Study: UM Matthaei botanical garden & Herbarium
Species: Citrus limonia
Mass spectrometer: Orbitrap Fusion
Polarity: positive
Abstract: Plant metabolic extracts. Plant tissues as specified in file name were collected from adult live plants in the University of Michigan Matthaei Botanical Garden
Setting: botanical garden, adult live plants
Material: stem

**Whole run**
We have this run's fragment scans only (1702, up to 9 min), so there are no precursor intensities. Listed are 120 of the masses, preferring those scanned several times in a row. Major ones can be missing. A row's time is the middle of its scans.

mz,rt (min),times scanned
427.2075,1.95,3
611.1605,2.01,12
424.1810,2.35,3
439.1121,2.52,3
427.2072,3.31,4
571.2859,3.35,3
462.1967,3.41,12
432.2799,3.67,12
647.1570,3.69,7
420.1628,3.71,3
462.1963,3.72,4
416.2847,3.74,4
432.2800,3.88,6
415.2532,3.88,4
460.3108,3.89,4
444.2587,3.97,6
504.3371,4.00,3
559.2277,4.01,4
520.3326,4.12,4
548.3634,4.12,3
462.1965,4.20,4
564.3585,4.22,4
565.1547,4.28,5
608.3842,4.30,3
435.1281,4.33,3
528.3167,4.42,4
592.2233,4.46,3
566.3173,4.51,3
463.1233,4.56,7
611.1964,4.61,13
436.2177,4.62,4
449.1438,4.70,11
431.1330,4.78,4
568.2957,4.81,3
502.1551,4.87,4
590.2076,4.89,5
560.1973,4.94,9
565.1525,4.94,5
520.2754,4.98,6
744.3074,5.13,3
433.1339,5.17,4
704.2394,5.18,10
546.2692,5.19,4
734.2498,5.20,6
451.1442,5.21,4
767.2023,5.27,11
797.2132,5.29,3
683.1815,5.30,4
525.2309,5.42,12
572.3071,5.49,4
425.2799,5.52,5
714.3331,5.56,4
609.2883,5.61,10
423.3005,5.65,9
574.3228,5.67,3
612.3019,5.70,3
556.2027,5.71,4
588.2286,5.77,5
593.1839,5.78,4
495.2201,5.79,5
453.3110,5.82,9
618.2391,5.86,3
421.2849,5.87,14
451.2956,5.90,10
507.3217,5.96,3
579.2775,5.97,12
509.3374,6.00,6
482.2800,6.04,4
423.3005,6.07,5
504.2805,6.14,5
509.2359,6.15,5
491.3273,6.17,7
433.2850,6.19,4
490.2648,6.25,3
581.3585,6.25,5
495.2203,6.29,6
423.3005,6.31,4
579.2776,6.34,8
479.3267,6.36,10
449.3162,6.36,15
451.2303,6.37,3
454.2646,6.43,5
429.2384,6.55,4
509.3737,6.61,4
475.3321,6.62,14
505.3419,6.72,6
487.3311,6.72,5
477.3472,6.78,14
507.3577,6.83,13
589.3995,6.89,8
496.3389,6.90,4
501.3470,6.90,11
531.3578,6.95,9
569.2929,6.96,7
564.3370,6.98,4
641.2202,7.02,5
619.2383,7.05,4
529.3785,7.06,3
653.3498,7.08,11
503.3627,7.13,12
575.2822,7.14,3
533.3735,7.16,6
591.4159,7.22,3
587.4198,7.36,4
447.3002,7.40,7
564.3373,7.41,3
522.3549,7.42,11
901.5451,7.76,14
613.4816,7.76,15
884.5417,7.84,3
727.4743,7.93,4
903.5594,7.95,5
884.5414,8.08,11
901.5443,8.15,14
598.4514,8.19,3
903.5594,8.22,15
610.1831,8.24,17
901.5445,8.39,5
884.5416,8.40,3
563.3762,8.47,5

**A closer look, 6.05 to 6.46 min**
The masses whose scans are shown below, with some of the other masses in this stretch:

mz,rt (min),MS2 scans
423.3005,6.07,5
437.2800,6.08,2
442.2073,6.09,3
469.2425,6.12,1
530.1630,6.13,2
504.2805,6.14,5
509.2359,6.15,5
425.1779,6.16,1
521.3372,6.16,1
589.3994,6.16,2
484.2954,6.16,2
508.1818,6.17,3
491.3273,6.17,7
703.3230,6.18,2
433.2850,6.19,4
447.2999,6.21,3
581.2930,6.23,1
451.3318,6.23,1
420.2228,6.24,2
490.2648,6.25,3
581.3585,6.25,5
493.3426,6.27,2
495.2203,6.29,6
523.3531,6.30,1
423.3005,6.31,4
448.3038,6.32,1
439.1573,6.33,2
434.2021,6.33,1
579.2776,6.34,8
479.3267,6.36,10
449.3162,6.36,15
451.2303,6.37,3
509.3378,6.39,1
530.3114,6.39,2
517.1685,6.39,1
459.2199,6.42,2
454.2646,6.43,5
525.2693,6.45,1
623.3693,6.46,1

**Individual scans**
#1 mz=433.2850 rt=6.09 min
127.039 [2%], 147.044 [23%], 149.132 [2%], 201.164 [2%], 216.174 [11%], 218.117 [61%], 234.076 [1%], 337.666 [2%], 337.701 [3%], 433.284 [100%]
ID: Ion formula probably C28H37N2O2+.
Peaks:
  147.044 C9H7O2+
  216.174 C15H22N+
  218.117 C13H16NO2+
  433.284 precursor

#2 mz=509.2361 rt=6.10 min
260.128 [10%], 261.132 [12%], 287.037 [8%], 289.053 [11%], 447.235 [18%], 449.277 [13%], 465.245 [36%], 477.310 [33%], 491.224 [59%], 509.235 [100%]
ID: C24H38NaO10+; most likely C24H38O10 as [M+Na]+. No structure assigned.
Peaks:
  261.132 C10H22NaO6+
  287.037 C9H12NaO9+
  289.053 C9H14NaO9+
  447.235 C23H36NaO7+ (CH2O3 lost)
  465.245 C23H38NaO8+ (CO2 lost)
  491.224 C24H36NaO9+ (H2O lost)
  509.235 precursor

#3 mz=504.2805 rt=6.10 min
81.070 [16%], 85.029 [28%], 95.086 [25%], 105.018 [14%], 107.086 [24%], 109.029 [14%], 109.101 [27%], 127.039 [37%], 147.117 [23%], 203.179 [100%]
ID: Elutes with scan 2, and the two masses fit one molecule, C24H38O10, as [M+Na]+ there and [M+NH4]+ here. The ion is then C24H42NO10+.
Peaks:
  81.070 C6H9+
  85.029 C4H5O2+
  95.086 C7H11+
  105.018 C3H5O4+
  107.086 C8H11+
  109.029 C6H5O2+
  109.101 C8H13+
  127.039 C6H7O3+
  147.117 C11H15+
  203.179 C15H23+

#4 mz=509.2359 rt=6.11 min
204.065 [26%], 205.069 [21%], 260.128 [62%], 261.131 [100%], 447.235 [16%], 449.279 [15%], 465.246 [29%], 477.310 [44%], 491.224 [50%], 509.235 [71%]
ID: C24H38NaO10+; most likely C24H38O10 as [M+Na]+. No structure assigned.
Peaks:
  205.069 C6H14NaO6+
  261.131 C10H22NaO6+
  447.235 C23H36NaO7+ (CH2O3 lost)
  465.246 C23H38NaO8+ (CO2 lost)
  491.224 C24H36NaO9+ (H2O lost)
  509.235 precursor

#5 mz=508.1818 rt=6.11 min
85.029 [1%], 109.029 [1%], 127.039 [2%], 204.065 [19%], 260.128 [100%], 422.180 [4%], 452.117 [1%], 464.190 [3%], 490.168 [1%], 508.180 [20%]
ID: Ion formula probably C24H30NO11+. This scan alone may not settle the call.
Peaks:
  204.065 C11H10NO3+
  260.128 C15H18NO3+
  508.180 precursor

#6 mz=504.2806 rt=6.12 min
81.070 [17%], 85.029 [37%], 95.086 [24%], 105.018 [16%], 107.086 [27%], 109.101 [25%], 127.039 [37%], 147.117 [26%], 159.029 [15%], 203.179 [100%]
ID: Elutes with scan 2, and the two masses fit one molecule, C24H38O10, as [M+Na]+ there and [M+NH4]+ here. That would make the ion C24H42NO10+.
Peaks:
  81.070 C6H9+
  85.029 C4H5O2+
  95.086 C7H11+
  105.018 C3H5O4+
  107.086 C8H11+
  109.101 C8H13+
  127.039 C6H7O3+
  147.117 C11H15+
  159.029 C6H7O5+
  203.179 C15H23+

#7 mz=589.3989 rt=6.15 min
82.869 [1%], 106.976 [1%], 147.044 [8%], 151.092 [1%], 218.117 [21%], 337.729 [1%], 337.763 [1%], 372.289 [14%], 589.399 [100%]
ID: Ion formula probably C37H53N2O4+.
Peaks:
  147.044 C9H7O2+
  218.117 C13H16NO2+
  589.399 precursor

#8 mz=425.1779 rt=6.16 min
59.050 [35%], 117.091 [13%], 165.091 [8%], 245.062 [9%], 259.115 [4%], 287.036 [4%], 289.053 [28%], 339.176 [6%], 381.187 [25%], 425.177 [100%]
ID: C19H30NaO9+; most likely C19H30O9 as [M+Na]+. No structure assigned.
Peaks:
  59.050 C3H7O+
  117.091 C6H13O2+
  165.091 C10H13O2+
  259.115 C10H20NaO6+
  289.053 C9H14NaO9+
  425.177 precursor
Possible structures for C19H30O9 [M+Na]+ (probability):
  0.41 C=CC(C)(CCC=C(C)C)OC1OC(COC(=O)CC(=O)O)C(O)C(O)C1O
  0.19 CC(C)=CCCC(C)=CCOC1OC(COC(=O)CC(=O)O)C(O)C(O)C1O
  0.40 none of these

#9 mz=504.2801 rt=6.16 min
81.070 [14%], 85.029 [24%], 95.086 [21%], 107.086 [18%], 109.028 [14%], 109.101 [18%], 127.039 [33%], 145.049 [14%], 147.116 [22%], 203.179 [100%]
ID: Comes out with scan 2, and the two masses fit one molecule, C24H38O10, as [M+Na]+ there and [M+NH4]+ here. The ion is then C24H42NO10+.
Peaks:
  81.070 C6H9+
  85.029 C4H5O2+
  95.086 C7H11+
  107.086 C8H11+
  109.028 C6H5O2+
  109.101 C8H13+
  127.039 C6H7O3+
  145.049 C6H9O4+
  147.116 C11H15+
  203.179 C15H23+

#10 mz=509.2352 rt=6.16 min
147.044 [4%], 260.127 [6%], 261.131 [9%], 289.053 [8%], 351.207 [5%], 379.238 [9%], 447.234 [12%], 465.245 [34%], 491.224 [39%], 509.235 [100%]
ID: C24H38NaO10+; most likely C24H38O10 as [M+Na]+. No structure assigned.
Peaks:
  147.044 C9H7O2+
  261.131 C10H22NaO6+
  289.053 C9H14NaO9+
  465.245 C23H38NaO8+ (CO2 lost)
  491.224 C24H36NaO9+ (H2O lost)
  509.235 precursor

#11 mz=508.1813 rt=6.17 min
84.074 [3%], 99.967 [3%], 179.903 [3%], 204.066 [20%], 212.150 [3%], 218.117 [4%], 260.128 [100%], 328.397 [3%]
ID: Ion formula probably C24H30NO11+. This scan alone may not settle the call.
Peaks:
  204.066 C11H10NO3+
  260.128 C15H18NO3+

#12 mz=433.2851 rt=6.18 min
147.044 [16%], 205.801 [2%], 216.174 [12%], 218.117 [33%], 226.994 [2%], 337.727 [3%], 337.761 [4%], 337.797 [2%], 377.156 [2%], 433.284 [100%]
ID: Ion formula probably C28H37N2O2+.
Peaks:
  147.044 C9H7O2+
  216.174 C15H22N+
  218.117 C13H16NO2+
  433.284 precursor

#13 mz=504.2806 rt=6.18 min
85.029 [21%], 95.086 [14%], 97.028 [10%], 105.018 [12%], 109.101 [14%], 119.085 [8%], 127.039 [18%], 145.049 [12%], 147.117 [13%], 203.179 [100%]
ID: Appears at about the same time as scan 2, and together they fit one molecule, C24H38O10, as [M+Na]+ there and [M+NH4]+ here. The ion is then C24H42NO10+.
Peaks:
  85.029 C4H5O2+
  95.086 C7H11+
  97.028 C5H5O2+
  105.018 C3H5O4+
  109.101 C8H13+
  119.085 C9H11+
  127.039 C6H7O3+
  145.049 C6H9O4+
  147.117 C11H15+
  203.179 C15H23+

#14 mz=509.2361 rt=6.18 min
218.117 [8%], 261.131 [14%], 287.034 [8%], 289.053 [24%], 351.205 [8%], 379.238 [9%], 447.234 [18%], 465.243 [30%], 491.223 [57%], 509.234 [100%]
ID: Ion formula probably C24H38NaO10+. This scan alone may not settle the call.

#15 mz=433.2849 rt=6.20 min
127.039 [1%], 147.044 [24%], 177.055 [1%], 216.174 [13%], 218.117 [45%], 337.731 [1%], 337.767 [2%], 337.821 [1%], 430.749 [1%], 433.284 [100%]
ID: Ion formula probably C28H37N2O2+.
Peaks:
  147.044 C9H7O2+
  216.174 C15H22N+
  218.117 C13H16NO2+
  433.284 precursor

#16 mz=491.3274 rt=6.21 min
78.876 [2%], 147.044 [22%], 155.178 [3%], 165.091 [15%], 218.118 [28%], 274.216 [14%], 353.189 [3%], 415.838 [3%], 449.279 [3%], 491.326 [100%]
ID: Tentative formulas, best first: C31H43N2O3+ 0.15.

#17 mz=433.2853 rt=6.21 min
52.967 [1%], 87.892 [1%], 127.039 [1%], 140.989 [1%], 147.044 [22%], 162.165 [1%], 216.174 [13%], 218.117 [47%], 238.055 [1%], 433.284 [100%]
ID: Ion formula probably C28H37N2O2+.
Peaks:
  147.044 C9H7O2+
  216.174 C15H22N+
  218.117 C13H16NO2+
  433.284 precursor

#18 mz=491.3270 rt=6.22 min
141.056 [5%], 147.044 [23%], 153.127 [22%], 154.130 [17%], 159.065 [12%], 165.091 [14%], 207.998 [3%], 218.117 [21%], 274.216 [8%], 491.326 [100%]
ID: Low-mass fragments fit 165.091 C10H13O2+, 159.065 C7H11O4+.

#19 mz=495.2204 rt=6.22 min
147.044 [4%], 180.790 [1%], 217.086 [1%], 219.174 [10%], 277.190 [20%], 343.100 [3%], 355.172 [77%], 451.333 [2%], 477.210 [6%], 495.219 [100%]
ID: Ion formula probably C23H36NaO10+. This scan alone may not settle the call.
Peaks:
  147.044 C9H7O2+
  219.174 C15H23O+
  355.172 C16H28NaO7+
  477.210 C23H34NaO9+ (H2O lost)
  495.219 precursor

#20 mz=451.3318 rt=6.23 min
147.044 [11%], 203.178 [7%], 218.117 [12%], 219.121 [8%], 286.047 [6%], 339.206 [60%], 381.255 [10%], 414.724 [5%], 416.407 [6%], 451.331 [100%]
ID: Ion formula probably C29H43N2O2+.
Peaks:
  147.044 C9H7O2+
  218.117 C13H16NO2+
  339.206 C21H27N2O2+
  381.255 C24H33N2O2+ (C5H10 lost)
  451.331 precursor

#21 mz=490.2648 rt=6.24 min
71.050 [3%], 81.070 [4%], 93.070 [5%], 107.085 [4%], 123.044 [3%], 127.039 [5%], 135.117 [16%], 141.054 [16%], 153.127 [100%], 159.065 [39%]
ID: The ion is C23H40NO10+.
Peaks:
  93.070 C7H9+
  127.039 C6H7O3+
  135.117 C10H15+
  141.054 C7H9O3+
  153.127 C10H17O+
  159.065 C7H11O4+

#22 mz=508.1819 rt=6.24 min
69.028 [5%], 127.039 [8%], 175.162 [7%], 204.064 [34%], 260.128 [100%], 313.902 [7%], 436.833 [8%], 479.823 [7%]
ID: Ion formula probably C24H30NO11+. This scan alone may not settle the call.
Peaks:
  127.039 C6H7O3+
  260.128 C15H18NO3+

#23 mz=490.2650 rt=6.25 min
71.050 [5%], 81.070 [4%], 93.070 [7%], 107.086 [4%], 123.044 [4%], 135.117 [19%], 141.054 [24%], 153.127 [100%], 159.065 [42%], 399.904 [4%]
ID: The ion is C23H40NO10+.
Peaks:
  71.050 C4H7O+
  93.070 C7H9+
  107.086 C8H11+
  135.117 C10H15+
  141.054 C7H9O3+
  153.127 C10H17O+
  159.065 C7H11O4+

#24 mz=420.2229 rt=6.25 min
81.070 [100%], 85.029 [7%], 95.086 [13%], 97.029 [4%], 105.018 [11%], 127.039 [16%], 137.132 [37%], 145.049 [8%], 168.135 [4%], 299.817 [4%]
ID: C19H34NO9+; most likely C19H30O9 as [M+NH4]+. No structure assigned.
Peaks:
  81.070 C6H9+
  85.029 C4H5O2+
  95.086 C7H11+
  97.029 C5H5O2+
  105.018 C3H5O4+
  127.039 C6H7O3+
  137.132 C10H17+
  145.049 C6H9O4+
Possible structures for C19H30O9 [M+NH4]+ (probability):
  0.44 C=CC(C)(CCC=C(C)C)OC1OC(COC(=O)CC(=O)O)C(O)C(O)C1O
  0.33 CC(C)=CCCC(C)=CCOC1OC(COC(=O)CC(=O)O)C(O)C(O)C1O
  0.23 none of these

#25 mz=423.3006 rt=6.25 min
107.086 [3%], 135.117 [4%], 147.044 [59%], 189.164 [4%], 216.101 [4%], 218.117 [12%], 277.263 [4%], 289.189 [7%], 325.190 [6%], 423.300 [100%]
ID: The ion is C27H39N2O2+.
Peaks:
  107.086 C8H11+
  135.117 C10H15+
  147.044 C9H7O2+
  189.164 C14H21+
  218.117 C13H16NO2+
  277.263 C18H33N2+
  325.190 C20H25N2O2+ (C7H14 lost)
  423.300 precursor

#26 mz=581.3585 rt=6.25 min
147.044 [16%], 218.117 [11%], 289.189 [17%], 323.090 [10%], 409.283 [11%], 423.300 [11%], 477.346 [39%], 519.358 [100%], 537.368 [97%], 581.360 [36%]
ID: Tentative formulas, best first: C34H49N2O6+ 0.21.

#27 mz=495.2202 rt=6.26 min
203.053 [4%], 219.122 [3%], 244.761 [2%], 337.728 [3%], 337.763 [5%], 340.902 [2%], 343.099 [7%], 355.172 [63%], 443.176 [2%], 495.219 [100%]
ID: Ion formula probably C23H36NaO10+. This scan alone may not settle the call.

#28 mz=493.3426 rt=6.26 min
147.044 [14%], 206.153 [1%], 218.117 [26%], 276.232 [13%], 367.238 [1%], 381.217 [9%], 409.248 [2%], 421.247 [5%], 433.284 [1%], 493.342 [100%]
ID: Ion formula probably C31H45N2O3+.
Peaks:
  147.044 C9H7O2+
  218.117 C13H16NO2+
  276.232 C18H30NO+
  367.238 C23H31N2O2+
  381.217 C23H29N2O3+
  409.248 C25H33N2O3+ (C6H12 lost)
  493.342 precursor

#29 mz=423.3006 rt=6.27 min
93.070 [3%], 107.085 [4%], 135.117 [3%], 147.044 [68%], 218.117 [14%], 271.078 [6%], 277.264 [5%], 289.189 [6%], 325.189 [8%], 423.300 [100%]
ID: The ion is C27H39N2O2+.
Peaks:
  93.070 C7H9+
  107.085 C8H11+
  135.117 C10H15+
  147.044 C9H7O2+
  218.117 C13H16NO2+
  277.264 C18H33N2+
  423.300 precursor

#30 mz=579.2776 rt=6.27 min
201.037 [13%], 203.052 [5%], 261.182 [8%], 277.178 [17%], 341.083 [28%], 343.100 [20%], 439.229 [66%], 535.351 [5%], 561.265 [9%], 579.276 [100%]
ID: C28H44NaO11+; most likely C28H44O11 as [M+Na]+. No structure assigned.
Peaks:
  201.037 C6H10NaO6+
  203.052 C6H12NaO6+
  261.182 C15H26NaO2+
  277.178 C15H26NaO3+
  343.100 C13H20NaO9+
  439.229 C21H36NaO8+
  579.276 precursor

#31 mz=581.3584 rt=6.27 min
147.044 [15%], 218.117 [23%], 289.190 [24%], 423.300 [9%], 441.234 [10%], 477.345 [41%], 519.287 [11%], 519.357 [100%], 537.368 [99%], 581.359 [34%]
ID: Tentative formulas, best first: C34H49N2O6+ 0.26.

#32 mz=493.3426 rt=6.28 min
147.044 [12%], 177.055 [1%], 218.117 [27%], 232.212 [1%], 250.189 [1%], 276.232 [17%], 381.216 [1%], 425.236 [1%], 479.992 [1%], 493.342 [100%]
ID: Ion formula probably C31H45N2O3+.
Peaks:
  147.044 C9H7O2+
  177.055 C10H9O3+
  218.117 C13H16NO2+
  276.232 C18H30NO+
  493.342 precursor

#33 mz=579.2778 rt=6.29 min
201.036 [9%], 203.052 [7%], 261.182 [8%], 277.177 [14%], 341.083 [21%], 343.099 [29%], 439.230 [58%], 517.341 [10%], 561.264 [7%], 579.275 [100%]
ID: C28H44NaO11+; most likely C28H44O11 as [M+Na]+. No structure assigned.
Peaks:
  201.036 C6H10NaO6+
  203.052 C6H12NaO6+
  277.177 C15H26NaO3+
  439.230 C21H36NaO8+
  579.275 precursor

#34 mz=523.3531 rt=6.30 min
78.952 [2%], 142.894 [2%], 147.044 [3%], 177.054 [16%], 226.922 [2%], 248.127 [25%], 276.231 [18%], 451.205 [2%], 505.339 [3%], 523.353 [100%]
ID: Ion formula probably C32H47N2O4+.
Peaks:
  147.044 C9H7O2+
  177.054 C10H9O3+
  248.127 C14H18NO3+
  523.353 precursor

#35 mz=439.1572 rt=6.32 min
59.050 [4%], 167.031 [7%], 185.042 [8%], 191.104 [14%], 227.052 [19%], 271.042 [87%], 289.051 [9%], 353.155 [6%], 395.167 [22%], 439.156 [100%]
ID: C19H28NaO10+; most likely C19H28O10 as [M+Na]+. No structure assigned.
Peaks:
  59.050 C3H7O+
  185.042 C6H10NaO5+
  191.104 C10H16NaO2+
  227.052 C8H12NaO6+
  271.042 C9H12NaO8+
  439.156 precursor
Possible structures for C19H28O10 [M+Na]+ (probability):
  0.10 CC(C)=CCCC(C)=CC(=O)OC1OC(COC(=O)CC(=O)O)C(O)C(O)C1O (in silico)
  0.90 none of these

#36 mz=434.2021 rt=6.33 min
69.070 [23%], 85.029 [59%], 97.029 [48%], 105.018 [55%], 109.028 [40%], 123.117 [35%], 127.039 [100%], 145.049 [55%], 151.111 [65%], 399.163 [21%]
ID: Elutes with scan 35, and the two masses fit one molecule, C19H28O10, as [M+Na]+ there and [M+NH4]+ here. The ion is then C19H32NO10+.
Peaks:
  85.029 C4H5O2+
  97.029 C5H5O2+
  105.018 C3H5O4+
  109.028 C6H5O2+
  127.039 C6H7O3+
  145.049 C6H9O4+
  151.111 C10H15O+

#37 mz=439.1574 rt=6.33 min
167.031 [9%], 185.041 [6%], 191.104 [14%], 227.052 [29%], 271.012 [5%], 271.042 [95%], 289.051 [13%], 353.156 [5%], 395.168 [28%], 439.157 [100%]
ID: C19H28NaO10+; most likely C19H28O10 as [M+Na]+. No structure assigned.
Peaks:
  167.031 C6H8NaO4+
  191.104 C10H16NaO2+
  227.052 C8H12NaO6+
  271.042 C9H12NaO8+
  395.168 C18H28NaO8+ (CO2 lost)
  439.157 precursor
Possible structures for C19H28O10 [M+Na]+ (probability):
  0.10 CC(C)=CCCC(C)=CC(=O)OC1OC(COC(=O)CC(=O)O)C(O)C(O)C1O (in silico)
  0.90 none of these

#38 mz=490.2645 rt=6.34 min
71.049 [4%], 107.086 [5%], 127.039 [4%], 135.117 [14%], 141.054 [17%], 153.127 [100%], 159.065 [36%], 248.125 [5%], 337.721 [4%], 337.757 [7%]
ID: The ion is C23H40NO10+.
Peaks:
  107.086 C8H11+
  127.039 C6H7O3+
  135.117 C10H15+
  141.054 C7H9O3+
  153.127 C10H17O+
  159.065 C7H11O4+

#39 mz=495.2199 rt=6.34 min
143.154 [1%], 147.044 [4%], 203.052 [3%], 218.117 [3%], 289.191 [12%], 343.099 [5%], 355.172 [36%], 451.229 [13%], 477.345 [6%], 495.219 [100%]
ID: Ion formula probably C23H36NaO10+.

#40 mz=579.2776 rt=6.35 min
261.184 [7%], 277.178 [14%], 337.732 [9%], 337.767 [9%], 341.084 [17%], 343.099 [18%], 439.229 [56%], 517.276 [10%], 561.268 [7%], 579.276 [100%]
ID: C28H44NaO11+; most likely C28H44O11 as [M+Na]+. No structure assigned.
Peaks:
  277.178 C15H26NaO3+
  341.084 C13H18NaO9+
  343.099 C13H20NaO9+
  439.229 C21H36NaO8+
  517.276 C27H42NaO8+ (CH2O3 lost)
  561.268 C28H42NaO10+ (H2O lost)
  579.276 precursor

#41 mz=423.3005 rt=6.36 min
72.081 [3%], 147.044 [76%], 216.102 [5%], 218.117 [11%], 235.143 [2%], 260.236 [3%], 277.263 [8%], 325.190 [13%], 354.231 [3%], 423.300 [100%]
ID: The ion is C27H39N2O2+.
Peaks:
  147.044 C9H7O2+
  216.102 C13H14NO2+
  218.117 C13H16NO2+
  277.263 C18H33N2+
  423.300 precursor

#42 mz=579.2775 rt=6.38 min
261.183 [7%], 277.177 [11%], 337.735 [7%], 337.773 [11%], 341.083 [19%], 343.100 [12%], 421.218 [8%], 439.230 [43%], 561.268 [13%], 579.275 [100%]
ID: C28H44NaO11+; most likely C28H44O11 as [M+Na]+. No structure assigned.
Peaks:
  261.183 C15H26NaO2+
  343.100 C13H20NaO9+
  439.230 C21H36NaO8+
  561.268 C28H42NaO10+ (H2O lost)
  579.275 precursor

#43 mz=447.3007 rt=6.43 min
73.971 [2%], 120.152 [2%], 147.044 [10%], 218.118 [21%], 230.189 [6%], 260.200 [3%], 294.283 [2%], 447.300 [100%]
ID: The ion is C29H39N2O2+.
Peaks:
  147.044 C9H7O2+
  218.118 C13H16NO2+
  260.200 C17H26NO+
  447.300 precursor

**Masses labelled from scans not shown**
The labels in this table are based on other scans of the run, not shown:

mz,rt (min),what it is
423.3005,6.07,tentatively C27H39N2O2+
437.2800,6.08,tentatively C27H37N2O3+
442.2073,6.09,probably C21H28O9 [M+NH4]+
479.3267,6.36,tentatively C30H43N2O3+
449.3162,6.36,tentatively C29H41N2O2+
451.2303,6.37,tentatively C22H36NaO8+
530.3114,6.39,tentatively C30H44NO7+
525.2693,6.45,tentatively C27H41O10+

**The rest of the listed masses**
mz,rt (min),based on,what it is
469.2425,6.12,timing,probably [M+H-H2O]+ of the molecule that gives 504.2805 (C24H38O10)
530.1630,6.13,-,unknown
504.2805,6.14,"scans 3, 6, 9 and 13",probably C24H38O10 [M+NH4]+
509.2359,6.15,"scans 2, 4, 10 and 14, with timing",probably [M+Na]+ of the molecule that gives 504.2805 (C24H38O10)
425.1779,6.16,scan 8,probably C19H30O9 [M+Na]+
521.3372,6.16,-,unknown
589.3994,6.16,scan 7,tentatively C37H53N2O4+
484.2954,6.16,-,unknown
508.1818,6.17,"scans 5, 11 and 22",tentatively C24H30NO11+
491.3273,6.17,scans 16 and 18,unknown
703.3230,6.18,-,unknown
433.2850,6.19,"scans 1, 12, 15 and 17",tentatively C28H37N2O2+
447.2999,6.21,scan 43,C29H39N2O2+
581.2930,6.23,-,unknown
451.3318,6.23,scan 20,tentatively C29H43N2O2+
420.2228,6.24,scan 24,probably C19H30O9 [M+NH4]+
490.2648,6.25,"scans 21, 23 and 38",C23H40NO10+
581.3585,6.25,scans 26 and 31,unknown
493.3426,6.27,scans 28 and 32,tentatively C31H45N2O3+
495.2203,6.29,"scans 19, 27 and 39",tentatively C23H36NaO10+
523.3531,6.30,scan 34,tentatively C32H47N2O4+
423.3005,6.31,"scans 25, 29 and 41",C27H39N2O2+
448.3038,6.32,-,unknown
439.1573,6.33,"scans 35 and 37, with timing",probably [M+Na]+ of the molecule that gives 434.2021 (C19H28O10)
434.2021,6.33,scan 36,probably C19H28O10 [M+NH4]+
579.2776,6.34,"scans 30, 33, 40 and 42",probably C28H44O11 [M+Na]+
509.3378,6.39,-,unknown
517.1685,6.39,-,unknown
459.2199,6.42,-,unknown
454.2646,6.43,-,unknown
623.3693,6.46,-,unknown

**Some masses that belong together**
- At 6.14 min, 3 masses probably come from one molecule, C24H38O10: 504.2805 [M+NH4]+, 509.2359 [M+Na]+ and 469.2425 [M+H-H2O]+.
- At 6.33 min, 2 masses probably come from one molecule, C19H28O10: 434.2021 [M+NH4]+ and 439.1573 [M+Na]+.